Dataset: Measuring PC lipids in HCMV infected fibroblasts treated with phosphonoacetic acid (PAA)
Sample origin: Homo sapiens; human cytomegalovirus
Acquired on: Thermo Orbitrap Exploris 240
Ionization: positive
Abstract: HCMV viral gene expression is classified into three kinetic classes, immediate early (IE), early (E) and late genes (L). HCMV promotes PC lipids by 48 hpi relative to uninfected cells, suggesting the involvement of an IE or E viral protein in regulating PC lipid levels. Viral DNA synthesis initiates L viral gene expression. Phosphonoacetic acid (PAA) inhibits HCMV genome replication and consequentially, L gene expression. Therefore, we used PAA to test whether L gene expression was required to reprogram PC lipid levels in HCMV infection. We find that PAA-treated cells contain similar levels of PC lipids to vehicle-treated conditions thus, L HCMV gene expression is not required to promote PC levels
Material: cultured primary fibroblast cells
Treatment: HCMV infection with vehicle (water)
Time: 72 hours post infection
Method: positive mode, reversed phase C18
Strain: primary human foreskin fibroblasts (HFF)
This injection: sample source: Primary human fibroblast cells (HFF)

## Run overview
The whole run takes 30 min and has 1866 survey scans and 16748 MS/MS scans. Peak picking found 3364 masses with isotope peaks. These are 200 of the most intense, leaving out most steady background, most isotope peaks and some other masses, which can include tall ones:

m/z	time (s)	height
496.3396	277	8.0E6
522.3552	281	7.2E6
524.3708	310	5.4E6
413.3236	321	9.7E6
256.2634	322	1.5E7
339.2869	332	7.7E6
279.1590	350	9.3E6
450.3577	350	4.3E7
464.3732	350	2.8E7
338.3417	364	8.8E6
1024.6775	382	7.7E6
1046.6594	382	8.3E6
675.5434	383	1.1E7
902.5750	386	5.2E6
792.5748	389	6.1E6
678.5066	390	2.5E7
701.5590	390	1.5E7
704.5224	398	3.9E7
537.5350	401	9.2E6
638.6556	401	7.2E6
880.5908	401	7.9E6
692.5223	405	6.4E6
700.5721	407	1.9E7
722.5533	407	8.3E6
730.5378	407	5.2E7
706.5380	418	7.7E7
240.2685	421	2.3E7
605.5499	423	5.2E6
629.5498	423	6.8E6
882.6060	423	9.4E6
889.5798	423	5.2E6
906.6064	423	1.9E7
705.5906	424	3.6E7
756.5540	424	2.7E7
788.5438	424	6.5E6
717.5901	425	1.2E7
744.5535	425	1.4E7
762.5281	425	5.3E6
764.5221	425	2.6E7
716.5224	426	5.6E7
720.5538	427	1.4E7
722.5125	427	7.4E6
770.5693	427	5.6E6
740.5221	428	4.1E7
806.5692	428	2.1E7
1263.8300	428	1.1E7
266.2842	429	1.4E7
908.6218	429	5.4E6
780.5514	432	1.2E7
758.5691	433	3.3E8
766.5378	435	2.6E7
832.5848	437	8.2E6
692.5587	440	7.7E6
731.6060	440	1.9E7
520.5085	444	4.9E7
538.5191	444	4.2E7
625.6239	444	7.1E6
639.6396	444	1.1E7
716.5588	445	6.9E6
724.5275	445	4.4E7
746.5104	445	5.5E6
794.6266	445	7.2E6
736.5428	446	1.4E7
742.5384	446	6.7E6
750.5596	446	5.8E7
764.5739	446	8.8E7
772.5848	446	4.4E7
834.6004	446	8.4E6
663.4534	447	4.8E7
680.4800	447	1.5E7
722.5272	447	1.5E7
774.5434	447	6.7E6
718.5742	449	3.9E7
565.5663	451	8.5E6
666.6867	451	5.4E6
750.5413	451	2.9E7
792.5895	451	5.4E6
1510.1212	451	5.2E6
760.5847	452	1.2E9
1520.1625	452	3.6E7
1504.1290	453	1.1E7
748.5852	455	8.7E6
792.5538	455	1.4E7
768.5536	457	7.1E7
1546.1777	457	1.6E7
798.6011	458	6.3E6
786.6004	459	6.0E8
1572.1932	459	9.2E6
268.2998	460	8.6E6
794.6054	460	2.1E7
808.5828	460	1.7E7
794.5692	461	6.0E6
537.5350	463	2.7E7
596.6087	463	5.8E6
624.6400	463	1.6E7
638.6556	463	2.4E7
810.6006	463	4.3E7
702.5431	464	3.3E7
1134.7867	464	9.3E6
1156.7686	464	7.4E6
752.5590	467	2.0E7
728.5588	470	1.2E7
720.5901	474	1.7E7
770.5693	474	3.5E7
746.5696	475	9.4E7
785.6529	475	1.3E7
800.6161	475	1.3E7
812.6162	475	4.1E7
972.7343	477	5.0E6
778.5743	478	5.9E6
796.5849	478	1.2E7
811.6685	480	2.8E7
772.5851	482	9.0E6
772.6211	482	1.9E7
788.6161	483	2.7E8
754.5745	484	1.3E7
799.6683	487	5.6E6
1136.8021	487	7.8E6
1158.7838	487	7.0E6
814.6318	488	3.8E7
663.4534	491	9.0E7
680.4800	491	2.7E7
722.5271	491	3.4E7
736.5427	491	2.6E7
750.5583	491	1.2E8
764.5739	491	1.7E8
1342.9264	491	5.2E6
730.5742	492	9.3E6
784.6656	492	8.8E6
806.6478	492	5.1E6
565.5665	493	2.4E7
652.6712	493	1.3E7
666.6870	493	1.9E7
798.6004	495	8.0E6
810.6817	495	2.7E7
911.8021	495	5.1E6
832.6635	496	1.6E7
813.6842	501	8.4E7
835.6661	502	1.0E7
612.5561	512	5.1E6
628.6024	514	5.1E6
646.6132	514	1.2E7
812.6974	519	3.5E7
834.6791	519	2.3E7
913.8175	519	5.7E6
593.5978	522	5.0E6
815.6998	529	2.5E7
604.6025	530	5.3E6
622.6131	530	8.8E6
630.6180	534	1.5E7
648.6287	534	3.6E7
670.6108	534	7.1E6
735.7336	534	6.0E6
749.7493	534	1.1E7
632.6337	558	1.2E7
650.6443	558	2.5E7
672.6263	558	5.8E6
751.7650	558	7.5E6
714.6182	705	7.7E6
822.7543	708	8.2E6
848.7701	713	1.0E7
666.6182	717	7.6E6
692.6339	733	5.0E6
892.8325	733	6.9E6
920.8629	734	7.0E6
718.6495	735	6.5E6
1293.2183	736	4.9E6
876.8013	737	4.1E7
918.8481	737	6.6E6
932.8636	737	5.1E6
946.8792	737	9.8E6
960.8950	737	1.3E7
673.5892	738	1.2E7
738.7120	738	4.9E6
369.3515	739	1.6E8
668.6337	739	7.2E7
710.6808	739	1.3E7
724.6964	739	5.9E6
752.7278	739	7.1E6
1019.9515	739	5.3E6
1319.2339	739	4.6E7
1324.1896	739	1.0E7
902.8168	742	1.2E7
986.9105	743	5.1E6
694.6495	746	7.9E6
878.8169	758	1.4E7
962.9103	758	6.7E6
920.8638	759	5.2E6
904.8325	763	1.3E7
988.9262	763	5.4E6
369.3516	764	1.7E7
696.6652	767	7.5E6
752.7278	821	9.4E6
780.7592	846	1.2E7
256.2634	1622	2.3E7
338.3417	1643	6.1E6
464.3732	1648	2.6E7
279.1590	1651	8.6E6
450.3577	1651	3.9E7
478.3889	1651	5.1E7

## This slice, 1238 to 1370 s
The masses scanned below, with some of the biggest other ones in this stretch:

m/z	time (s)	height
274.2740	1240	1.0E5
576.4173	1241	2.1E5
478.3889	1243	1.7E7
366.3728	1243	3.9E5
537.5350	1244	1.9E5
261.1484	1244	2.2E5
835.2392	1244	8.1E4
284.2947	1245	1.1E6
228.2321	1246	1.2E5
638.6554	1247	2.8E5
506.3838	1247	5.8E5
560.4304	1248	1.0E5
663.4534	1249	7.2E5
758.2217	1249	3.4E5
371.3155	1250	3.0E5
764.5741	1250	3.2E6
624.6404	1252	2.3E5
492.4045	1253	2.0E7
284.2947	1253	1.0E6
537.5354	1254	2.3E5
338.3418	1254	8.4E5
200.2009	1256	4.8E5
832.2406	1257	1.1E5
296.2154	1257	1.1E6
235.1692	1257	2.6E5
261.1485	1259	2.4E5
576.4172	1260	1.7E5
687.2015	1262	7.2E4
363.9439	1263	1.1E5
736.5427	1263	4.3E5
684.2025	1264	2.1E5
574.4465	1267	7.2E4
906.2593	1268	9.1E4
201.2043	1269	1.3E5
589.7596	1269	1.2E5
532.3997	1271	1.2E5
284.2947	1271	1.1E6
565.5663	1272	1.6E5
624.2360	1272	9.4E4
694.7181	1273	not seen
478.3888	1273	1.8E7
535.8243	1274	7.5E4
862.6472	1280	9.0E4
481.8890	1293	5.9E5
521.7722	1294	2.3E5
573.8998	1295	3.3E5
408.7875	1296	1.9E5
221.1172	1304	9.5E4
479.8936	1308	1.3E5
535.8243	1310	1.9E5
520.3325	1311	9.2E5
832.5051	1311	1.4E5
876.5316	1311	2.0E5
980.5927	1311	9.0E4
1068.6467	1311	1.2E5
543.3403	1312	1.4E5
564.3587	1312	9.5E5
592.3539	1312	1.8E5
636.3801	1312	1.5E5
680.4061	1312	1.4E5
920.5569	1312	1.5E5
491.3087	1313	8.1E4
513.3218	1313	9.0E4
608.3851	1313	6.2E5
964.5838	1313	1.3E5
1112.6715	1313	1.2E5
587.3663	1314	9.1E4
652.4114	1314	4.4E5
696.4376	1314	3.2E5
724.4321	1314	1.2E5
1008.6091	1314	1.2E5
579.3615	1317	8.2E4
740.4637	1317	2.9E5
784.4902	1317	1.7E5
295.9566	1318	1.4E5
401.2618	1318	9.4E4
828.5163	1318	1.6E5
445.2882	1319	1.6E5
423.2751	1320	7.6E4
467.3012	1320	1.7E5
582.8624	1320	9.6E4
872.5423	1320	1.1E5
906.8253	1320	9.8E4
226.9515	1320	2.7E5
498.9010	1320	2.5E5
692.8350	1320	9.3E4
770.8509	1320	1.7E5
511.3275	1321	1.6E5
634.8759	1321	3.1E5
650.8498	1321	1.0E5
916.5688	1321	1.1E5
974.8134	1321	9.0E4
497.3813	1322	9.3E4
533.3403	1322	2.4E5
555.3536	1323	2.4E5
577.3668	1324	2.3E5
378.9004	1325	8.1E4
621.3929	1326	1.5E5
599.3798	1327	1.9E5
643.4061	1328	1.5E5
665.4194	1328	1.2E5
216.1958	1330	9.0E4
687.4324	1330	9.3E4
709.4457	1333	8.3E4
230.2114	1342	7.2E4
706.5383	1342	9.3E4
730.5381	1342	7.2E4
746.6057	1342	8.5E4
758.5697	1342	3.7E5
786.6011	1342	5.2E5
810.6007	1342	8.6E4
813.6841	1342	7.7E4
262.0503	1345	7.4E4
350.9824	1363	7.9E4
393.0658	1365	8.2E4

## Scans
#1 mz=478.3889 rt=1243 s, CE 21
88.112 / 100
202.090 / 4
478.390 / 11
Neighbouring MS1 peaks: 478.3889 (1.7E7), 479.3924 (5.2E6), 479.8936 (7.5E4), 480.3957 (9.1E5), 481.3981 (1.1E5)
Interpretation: Ion formula probably C29H52NO4+.
Peak assignments: 88.112 = C5H14N+; 478.390 = C29H52NO4+ (precursor)

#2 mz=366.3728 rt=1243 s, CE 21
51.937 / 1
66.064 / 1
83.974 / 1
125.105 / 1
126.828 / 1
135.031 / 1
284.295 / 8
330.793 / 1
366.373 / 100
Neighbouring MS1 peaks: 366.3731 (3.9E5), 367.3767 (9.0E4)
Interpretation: Ion formula probably C24H48NO+.
Ranked candidates for C24H47NO [M+H]+: N-cyclohexyloctadecanamide, CCCCCCCCCCCCCCCCCC(=O)NC1CCCCC1: 12%; other: 88%
Peak assignments: 284.295 = C18H38NO+ (C6H10 lost); 366.373 = C24H48NO+ (precursor)

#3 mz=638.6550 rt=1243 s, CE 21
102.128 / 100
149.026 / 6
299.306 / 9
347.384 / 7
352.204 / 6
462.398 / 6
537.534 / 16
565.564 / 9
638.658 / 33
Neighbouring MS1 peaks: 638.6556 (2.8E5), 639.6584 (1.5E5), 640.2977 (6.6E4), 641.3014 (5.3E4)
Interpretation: Tentative formulas, best first: C40H84N3O2+ 0.15.

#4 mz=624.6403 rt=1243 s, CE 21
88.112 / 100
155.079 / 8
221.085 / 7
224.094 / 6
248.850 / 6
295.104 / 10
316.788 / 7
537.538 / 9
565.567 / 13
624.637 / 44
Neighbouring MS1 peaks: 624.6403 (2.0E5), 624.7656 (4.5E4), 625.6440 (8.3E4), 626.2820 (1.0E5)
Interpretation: Losses from the precursor: C3H9N to 565.567. Tentative formulas, best first: C39H82N3O2+ 0.12.

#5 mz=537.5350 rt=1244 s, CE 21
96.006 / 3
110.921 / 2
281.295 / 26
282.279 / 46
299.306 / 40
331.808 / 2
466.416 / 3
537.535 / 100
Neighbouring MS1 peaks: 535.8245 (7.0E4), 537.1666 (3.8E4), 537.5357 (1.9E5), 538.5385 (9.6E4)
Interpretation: [M+H]+ of C34H68N2O2; probably N-[2-(hexadecanoylamino)ethyl]hexadecanamide, CCCCCCCCCCCCCCCC(=O)NCCNC(=O)CCCCCCCCCCCCCCC or a near isomer.
Peak assignments: 281.295 = C18H37N2+; 282.279 = C18H36NO+; 299.306 = C18H39N2O+; 537.535 = C34H69N2O2+ (precursor)

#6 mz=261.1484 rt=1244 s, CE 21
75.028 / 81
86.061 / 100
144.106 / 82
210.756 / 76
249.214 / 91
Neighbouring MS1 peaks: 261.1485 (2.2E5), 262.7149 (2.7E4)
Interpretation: Composition C16H21O3+; not identified further. This ion alone may not settle the call. Much of the strong signal is not assigned to this ion.

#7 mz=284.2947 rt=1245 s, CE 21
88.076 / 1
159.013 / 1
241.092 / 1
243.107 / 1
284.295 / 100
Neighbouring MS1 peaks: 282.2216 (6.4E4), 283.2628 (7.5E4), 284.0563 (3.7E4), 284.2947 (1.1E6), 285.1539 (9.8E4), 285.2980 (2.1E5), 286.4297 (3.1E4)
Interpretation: Composition C18H38NO+; not identified further. Possibly formed in the source.

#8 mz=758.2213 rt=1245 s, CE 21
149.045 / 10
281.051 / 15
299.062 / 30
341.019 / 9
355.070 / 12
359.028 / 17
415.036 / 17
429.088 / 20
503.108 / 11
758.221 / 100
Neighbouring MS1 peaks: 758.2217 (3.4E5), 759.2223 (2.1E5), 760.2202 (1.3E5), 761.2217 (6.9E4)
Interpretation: No annotation.

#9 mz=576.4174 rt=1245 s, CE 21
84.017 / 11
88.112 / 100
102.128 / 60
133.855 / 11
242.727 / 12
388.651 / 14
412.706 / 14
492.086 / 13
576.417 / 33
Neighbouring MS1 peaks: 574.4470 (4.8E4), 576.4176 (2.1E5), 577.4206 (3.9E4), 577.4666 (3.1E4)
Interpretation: No confident match or formula.

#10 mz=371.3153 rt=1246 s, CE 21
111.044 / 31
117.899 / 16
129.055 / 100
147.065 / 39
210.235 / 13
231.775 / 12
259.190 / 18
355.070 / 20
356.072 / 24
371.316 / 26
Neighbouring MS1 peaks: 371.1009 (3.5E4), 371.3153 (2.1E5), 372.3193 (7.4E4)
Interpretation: [M+H]+ of C22H42O4, probably Di(2-ethylhexyl) adipate, CCCCC(CC)COC(=O)CCCCC(=O)OCC(CC)CCCC.
Ranked candidates for C22H42O4 [M+H]+: Di(2-ethylhexyl) adipate, CCCCC(CC)COC(=O)CCCCC(=O)OCC(CC)CCCC: 86%; Dioctyl adipate, CCCCCCCCOC(=O)CCCCC(=O)OCCCCCCCC: 3%; other: 11%
Peak assignments: 111.044 = C6H7O2+; 129.055 = C6H9O3+; 147.065 = C6H11O4+; 259.190 = C14H27O4+ from *OC(=O)CCCCC(=O)OCC(CC)CCCC; 371.316 = C22H43O4+ (precursor)

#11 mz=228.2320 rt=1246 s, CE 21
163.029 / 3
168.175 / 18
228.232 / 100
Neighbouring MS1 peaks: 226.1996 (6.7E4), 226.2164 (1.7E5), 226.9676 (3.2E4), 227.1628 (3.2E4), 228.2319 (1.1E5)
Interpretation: Composition C14H30NO+; not identified further. A better scan would help confirm this.
Peak assignments: 168.175 = C11H22N+ (C3H8O lost); 228.232 = C14H30NO+ (precursor)

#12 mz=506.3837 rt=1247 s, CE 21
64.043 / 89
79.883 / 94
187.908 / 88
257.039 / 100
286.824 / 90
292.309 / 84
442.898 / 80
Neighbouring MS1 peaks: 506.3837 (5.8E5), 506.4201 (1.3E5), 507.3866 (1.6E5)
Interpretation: Ion formula probably C30H52NO5+. A better scan would help confirm this. Much of the strong signal is not assigned to this ion.

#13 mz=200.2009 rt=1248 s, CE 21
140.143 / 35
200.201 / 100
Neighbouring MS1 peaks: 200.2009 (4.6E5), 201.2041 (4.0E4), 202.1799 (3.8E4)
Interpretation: Likely formula C12H25NO ([M+H]+, ion C12H26NO+).
Peak assignments: 140.143 = C9H18N+ (C3H8O lost); 200.201 = C12H26NO+ (precursor)

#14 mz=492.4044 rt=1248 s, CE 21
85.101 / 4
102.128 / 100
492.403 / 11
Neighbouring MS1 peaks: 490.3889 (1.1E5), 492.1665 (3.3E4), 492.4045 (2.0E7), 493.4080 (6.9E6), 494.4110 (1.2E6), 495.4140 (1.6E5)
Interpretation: Ion formula probably C30H54NO4+. A better scan would help confirm this.
Peak assignments: 85.101 = C6H13+; 492.403 = C30H54NO4+ (precursor)

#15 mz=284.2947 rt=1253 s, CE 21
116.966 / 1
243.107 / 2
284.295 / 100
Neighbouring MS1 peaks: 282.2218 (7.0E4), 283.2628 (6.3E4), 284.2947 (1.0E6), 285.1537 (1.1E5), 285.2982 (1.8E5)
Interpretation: Ion formula probably C18H38NO+. Possibly formed in the source.

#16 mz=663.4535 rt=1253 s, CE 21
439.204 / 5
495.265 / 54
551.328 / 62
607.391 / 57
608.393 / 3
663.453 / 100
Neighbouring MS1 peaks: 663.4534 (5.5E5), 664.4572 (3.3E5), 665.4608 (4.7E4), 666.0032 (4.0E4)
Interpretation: [M+H]+ of C42H63O4P, probably Tris(2,4-di-tert-butylphenyl)phosphate, CC(C)(C)c1ccc(OP(=O)(Oc2ccc(C(C)(C)C)cc2C(C)(C)C)Oc2ccc(C(C)(C)C)cc2C(C)(C)C)c(C(C)(C)C)c1.
Ranked candidates for C42H63O4P [M+H]+: Tris(2,4-di-tert-butylphenyl)phosphate, CC(C)(C)c1ccc(OP(=O)(Oc2ccc(C(C)(C)C)cc2C(C)(C)C)Oc2ccc(C(C)(C)C)cc2C(C)(C)C)c(C(C)(C)C)c1: 81%; other: 19%
Peak assignments: 439.204 = C26H32O4P+; 495.265 = C30H40O4P+; 551.328 = C34H48O4P+; 607.391 = C38H56O4P+ (C4H8 lost); 663.453 = C42H64O4P+ (precursor)

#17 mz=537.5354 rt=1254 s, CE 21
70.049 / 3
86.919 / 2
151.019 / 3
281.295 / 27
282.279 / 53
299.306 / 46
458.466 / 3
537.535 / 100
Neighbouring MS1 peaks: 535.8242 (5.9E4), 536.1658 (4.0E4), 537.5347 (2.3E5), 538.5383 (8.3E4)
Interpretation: [M+H]+ of C34H68N2O2; probably N-[2-(hexadecanoylamino)ethyl]hexadecanamide, CCCCCCCCCCCCCCCC(=O)NCCNC(=O)CCCCCCCCCCCCCCC or a near isomer.
Peak assignments: 281.295 = C18H37N2+; 282.279 = C18H36NO+; 299.306 = C18H39N2O+; 537.535 = C34H69N2O2+ (precursor)

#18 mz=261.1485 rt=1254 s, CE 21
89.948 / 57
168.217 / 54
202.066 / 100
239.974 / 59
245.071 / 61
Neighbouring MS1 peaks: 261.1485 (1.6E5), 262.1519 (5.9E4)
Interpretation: Composition C16H21O3+; not identified further. This ion alone may not settle the call. Much of the strong signal is not assigned to this ion.

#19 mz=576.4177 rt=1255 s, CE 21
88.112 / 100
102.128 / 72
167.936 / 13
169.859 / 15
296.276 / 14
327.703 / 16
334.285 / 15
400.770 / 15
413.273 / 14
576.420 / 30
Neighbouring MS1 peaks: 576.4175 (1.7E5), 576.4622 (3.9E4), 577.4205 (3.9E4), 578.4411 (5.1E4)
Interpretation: No annotation.

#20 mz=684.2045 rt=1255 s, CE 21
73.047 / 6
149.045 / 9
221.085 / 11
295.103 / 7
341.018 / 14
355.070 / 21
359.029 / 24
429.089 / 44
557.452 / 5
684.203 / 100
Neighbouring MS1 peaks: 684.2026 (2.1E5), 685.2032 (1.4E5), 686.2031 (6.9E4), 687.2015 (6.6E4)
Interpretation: Likely siloxane background ion.

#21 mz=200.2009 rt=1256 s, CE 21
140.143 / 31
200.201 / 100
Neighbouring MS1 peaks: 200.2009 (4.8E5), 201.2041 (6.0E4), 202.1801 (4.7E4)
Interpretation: Likely formula C12H25NO ([M+H]+, ion C12H26NO+).
Peak assignments: 140.143 = C9H18N+ (C3H8O lost); 200.201 = C12H26NO+ (precursor)

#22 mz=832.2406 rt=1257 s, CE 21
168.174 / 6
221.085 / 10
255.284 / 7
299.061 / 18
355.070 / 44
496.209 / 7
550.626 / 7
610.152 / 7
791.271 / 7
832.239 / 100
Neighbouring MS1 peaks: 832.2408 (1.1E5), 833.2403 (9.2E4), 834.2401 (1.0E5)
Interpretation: Likely siloxane background ion. A better scan would help confirm this.

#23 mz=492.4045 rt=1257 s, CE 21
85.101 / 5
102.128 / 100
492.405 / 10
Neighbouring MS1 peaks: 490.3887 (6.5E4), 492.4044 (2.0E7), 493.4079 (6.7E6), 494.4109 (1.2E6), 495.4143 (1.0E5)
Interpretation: Ion formula probably C30H54NO4+. A better scan would help confirm this.
Peak assignments: 85.101 = C6H13+; 492.405 = C30H54NO4+ (precursor)

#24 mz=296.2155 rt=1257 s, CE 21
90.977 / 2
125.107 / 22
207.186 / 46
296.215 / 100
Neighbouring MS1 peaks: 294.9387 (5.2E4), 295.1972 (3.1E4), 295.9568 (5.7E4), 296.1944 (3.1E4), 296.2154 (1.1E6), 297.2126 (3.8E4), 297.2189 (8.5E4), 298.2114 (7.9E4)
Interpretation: Tentative formulas, best first: C16H30N3S+ 0.83. Top candidate: [M+H]+ of C16H29N3S. Under C16H30N3S+: fragment formulas: 207.186 C13H23N2+, 125.107 C7H13N2+.

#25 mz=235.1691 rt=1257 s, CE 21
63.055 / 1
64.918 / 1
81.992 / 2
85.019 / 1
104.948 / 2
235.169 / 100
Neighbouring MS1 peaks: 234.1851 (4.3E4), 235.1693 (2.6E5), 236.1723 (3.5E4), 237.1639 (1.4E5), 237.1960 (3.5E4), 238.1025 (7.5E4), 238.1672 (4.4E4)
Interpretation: Ion formula probably C15H23O2+.

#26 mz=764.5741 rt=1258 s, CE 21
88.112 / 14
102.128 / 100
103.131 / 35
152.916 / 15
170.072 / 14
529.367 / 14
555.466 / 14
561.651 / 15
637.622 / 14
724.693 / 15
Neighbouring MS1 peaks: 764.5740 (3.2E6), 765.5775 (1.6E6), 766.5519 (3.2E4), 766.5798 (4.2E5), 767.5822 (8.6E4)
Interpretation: Not annotated.

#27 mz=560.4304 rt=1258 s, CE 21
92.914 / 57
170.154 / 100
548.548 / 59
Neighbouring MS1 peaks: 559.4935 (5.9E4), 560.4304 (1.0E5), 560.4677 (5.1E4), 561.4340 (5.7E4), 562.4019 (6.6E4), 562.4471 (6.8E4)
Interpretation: Ion formula probably C34H58NO5+. A better scan would help confirm this.

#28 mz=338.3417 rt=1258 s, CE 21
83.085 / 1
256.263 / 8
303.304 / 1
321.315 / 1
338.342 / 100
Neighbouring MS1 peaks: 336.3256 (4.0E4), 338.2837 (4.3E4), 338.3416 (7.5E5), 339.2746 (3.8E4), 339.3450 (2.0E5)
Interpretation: Likely formula C22H43NO ([M+H]+, ion C22H44NO+).
Ranked candidates for C22H43NO [M+H]+: N-cyclohexylhexadecanamide, CCCCCCCCCCCCCCCC(=O)NC1CCCCC1: 11%; other: 89%
Peak assignments: 83.085 = C6H11+; 256.263 = C16H34NO+ (C6H10 lost); 303.304 = C22H39+ (H2O + NH3 lost); 321.315 = C22H41O+ (NH3 lost); 338.342 = C22H44NO+ (precursor)

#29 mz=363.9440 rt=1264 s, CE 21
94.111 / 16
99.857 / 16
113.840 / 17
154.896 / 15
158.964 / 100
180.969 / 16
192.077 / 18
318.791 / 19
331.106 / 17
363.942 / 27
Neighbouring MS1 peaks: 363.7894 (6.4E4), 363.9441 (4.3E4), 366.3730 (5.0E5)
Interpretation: Likely inorganic or metal-containing ion. The spectrum may be mixed.

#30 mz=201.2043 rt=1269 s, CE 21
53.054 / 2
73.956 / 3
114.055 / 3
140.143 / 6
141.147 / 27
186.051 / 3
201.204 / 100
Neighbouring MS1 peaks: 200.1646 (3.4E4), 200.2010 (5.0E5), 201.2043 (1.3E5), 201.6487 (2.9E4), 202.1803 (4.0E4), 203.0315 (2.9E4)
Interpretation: Composition C12H26NO+; not identified further. What was isolated is the M+1 isotope of that ion.

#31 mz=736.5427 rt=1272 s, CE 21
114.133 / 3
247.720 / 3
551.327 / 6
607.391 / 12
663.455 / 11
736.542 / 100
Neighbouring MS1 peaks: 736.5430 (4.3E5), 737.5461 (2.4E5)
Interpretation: Ion formula probably C51H71NNaO+.
Peak assignments: 551.327 = C39H44NaO+; 607.391 = C43H52NaO+; 663.455 = C47H60NaO+ (C4H11N lost); 736.542 = C51H71NNaO+ (precursor)

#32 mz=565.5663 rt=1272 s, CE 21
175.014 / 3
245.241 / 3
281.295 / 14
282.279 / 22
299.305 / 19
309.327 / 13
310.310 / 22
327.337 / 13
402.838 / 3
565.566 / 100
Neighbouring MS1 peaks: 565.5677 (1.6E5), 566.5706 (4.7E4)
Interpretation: [M+H]+ of C36H72N2O2; probably N-[2-(hexadecanoylamino)ethyl]octadecanamide, CCCCCCCCCCCCCCCCCC(=O)NCCNC(=O)CCCCCCCCCCCCCCC or a near isomer.
Peak assignments: 281.295 = C18H37N2+; 282.279 = C18H36NO+; 299.305 = C18H39N2O+; 309.327 = C20H41N2+; 310.310 = C20H40NO+; 327.337 = C20H43N2O+; 565.566 = C36H73N2O2+ (precursor)

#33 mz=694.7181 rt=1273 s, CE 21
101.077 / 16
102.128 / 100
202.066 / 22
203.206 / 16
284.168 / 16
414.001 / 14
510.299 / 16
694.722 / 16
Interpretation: Tentative formulas, best first: C44H92N3O2+ 0.16.

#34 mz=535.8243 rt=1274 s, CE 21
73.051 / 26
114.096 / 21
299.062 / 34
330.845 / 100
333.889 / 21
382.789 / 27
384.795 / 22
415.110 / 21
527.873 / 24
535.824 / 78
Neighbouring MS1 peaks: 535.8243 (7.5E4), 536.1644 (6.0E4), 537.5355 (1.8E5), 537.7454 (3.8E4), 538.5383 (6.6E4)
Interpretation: Likely inorganic or metal-containing ion. A better scan would help confirm this.

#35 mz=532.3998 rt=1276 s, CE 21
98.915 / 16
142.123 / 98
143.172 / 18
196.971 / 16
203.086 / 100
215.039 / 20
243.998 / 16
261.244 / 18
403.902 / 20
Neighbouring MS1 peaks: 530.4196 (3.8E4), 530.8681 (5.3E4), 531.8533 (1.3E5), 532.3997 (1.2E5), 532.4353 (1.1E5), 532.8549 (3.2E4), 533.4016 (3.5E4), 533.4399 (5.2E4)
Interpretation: Ion formula probably C32H54NO5+. A better scan would help confirm this. The spectrum may be mixed.
Peak assignments: 142.123 = C8H16NO+; 203.086 = C16H11+

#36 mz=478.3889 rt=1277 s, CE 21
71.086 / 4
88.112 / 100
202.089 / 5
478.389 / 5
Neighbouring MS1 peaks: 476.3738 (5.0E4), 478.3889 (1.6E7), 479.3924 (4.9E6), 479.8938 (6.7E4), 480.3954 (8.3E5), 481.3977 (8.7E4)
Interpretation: Ion formula probably C29H52NO4+.
Peak assignments: 71.086 = C5H11+; 88.112 = C5H14N+; 478.389 = C29H52NO4+ (precursor)

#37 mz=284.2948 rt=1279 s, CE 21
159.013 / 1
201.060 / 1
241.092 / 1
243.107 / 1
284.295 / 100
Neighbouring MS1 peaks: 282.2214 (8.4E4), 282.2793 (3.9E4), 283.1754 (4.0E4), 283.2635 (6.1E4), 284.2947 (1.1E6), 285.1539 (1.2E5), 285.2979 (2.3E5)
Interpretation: Ion formula probably C18H38NO+. A better scan would help confirm this.

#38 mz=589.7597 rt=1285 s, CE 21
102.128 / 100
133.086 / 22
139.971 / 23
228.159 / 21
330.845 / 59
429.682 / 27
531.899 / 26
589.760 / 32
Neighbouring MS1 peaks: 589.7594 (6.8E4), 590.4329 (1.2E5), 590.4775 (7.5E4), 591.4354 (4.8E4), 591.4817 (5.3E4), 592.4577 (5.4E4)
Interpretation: Unassigned. The spectrum may be mixed.

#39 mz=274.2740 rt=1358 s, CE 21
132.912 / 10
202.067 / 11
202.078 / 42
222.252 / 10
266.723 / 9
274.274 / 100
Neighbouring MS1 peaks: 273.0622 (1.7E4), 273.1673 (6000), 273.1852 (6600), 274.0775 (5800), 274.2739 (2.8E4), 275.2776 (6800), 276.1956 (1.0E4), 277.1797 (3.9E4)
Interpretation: Ion formula probably C16H36NO2+.

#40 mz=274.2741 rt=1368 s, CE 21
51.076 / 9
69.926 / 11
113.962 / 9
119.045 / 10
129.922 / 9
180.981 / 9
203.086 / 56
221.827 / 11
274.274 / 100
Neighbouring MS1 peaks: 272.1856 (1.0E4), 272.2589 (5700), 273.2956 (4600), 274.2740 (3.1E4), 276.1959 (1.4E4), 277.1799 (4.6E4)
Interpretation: Ion formula probably C16H36NO2+.

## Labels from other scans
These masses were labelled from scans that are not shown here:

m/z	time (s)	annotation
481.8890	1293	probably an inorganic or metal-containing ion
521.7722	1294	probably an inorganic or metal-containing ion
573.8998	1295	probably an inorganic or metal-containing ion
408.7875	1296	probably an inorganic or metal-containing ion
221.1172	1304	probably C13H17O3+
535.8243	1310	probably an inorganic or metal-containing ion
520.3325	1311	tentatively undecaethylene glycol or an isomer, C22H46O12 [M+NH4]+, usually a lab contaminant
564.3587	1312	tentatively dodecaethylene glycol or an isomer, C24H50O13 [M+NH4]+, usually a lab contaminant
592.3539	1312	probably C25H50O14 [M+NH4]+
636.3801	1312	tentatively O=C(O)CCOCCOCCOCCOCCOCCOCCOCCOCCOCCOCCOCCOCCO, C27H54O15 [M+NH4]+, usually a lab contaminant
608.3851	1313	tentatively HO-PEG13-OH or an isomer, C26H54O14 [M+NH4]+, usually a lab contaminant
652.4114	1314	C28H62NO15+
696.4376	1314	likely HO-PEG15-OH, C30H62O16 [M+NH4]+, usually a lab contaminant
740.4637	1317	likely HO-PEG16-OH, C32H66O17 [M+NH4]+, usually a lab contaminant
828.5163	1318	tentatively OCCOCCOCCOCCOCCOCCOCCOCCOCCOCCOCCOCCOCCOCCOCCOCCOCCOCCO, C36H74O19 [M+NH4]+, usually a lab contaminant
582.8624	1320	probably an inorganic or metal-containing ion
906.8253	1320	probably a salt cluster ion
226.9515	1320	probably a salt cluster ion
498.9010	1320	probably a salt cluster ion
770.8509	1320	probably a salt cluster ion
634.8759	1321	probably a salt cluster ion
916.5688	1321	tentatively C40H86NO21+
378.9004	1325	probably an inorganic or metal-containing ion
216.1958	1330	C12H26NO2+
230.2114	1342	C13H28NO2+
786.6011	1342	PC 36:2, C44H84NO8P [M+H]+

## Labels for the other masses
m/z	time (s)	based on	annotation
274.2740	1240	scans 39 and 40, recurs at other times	tentatively C16H36NO2+ (perhaps background, or a peak's tail)
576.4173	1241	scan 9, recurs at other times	no label (perhaps background, or a peak's tail)
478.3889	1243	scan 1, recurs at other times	tentatively C29H52NO4+ (perhaps background, or a peak's tail)
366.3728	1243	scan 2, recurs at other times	tentatively C24H48NO+ (perhaps background, or a peak's tail)
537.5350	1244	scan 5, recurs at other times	likely N-[2-(hexadecanoylamino)ethyl]hexadecanamide or an isomer, C34H68N2O2 [M+H]+, usually a lab contaminant (perhaps background, or a peak's tail)
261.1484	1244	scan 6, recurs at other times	probably C16H21O3+ (the spectrum may be mixed) (perhaps background, or a peak's tail)
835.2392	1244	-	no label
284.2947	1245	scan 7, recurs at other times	probably C18H38NO+ (perhaps background, or a peak's tail)
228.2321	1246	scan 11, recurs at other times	probably C14H30NO+ (perhaps background, or a peak's tail)
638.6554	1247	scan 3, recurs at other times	no label (perhaps background, or a peak's tail)
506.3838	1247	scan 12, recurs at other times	tentatively C30H52NO5+ (the spectrum may be mixed) (perhaps background, or a peak's tail)
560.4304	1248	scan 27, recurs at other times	tentatively C34H58NO5+ (perhaps background, or a peak's tail)
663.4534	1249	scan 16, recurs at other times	likely Tris(2,4-di-tert-butylphenyl)phosphate, C42H63O4P [M+H]+, usually a lab contaminant (perhaps background, or a peak's tail)
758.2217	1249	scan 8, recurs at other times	no label (perhaps background, or a peak's tail)
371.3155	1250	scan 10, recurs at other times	likely Di(2-ethylhexyl) adipate, C22H42O4 [M+H]+, usually a lab contaminant (perhaps background, or a peak's tail)
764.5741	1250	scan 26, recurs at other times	no label (perhaps background, or a peak's tail)
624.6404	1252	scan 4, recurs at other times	no label (perhaps background, or a peak's tail)
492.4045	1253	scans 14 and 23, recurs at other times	tentatively C30H54NO4+ (perhaps background, or a peak's tail)
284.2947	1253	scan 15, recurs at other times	tentatively C18H38NO+ (perhaps background, or a peak's tail)
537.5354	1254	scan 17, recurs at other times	likely N-[2-(hexadecanoylamino)ethyl]hexadecanamide or an isomer, C34H68N2O2 [M+H]+, usually a lab contaminant (perhaps background, or a peak's tail)
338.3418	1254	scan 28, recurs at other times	probably C22H43NO [M+H]+ (perhaps background, or a peak's tail)
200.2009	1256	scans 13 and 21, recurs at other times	probably C12H25NO [M+H]+ (perhaps background, or a peak's tail)
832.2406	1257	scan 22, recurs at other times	probably a siloxane background ion (perhaps background, or a peak's tail)
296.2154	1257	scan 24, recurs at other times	no label (perhaps background, or a peak's tail)
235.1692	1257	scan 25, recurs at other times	tentatively C15H23O2+ (perhaps background, or a peak's tail)
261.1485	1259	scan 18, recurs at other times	probably C16H21O3+ (the spectrum may be mixed) (perhaps background, or a peak's tail)
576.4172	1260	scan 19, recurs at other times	no label (perhaps background, or a peak's tail)
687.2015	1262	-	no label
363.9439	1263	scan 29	probably an inorganic or metal-containing ion
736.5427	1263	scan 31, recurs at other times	tentatively C51H71NNaO+ (perhaps background, or a peak's tail)
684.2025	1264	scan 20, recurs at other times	probably a siloxane background ion (perhaps background, or a peak's tail)
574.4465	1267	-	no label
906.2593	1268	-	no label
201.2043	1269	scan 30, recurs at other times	perhaps an isotope peak of C12H26NO+ (perhaps background, or a peak's tail)
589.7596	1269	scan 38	no label
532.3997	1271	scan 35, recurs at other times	tentatively C32H54NO5+ (the spectrum may be mixed) (perhaps background, or a peak's tail)
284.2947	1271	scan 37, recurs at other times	tentatively C18H38NO+ (perhaps background, or a peak's tail)
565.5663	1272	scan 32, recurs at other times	likely N-[2-(hexadecanoylamino)ethyl]octadecanamide or an isomer, C36H72N2O2 [M+H]+, usually a lab contaminant (perhaps background, or a peak's tail)
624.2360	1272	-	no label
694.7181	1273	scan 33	no label
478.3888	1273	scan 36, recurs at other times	tentatively C29H52NO4+ (perhaps background, or a peak's tail)
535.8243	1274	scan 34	probably an inorganic or metal-containing ion
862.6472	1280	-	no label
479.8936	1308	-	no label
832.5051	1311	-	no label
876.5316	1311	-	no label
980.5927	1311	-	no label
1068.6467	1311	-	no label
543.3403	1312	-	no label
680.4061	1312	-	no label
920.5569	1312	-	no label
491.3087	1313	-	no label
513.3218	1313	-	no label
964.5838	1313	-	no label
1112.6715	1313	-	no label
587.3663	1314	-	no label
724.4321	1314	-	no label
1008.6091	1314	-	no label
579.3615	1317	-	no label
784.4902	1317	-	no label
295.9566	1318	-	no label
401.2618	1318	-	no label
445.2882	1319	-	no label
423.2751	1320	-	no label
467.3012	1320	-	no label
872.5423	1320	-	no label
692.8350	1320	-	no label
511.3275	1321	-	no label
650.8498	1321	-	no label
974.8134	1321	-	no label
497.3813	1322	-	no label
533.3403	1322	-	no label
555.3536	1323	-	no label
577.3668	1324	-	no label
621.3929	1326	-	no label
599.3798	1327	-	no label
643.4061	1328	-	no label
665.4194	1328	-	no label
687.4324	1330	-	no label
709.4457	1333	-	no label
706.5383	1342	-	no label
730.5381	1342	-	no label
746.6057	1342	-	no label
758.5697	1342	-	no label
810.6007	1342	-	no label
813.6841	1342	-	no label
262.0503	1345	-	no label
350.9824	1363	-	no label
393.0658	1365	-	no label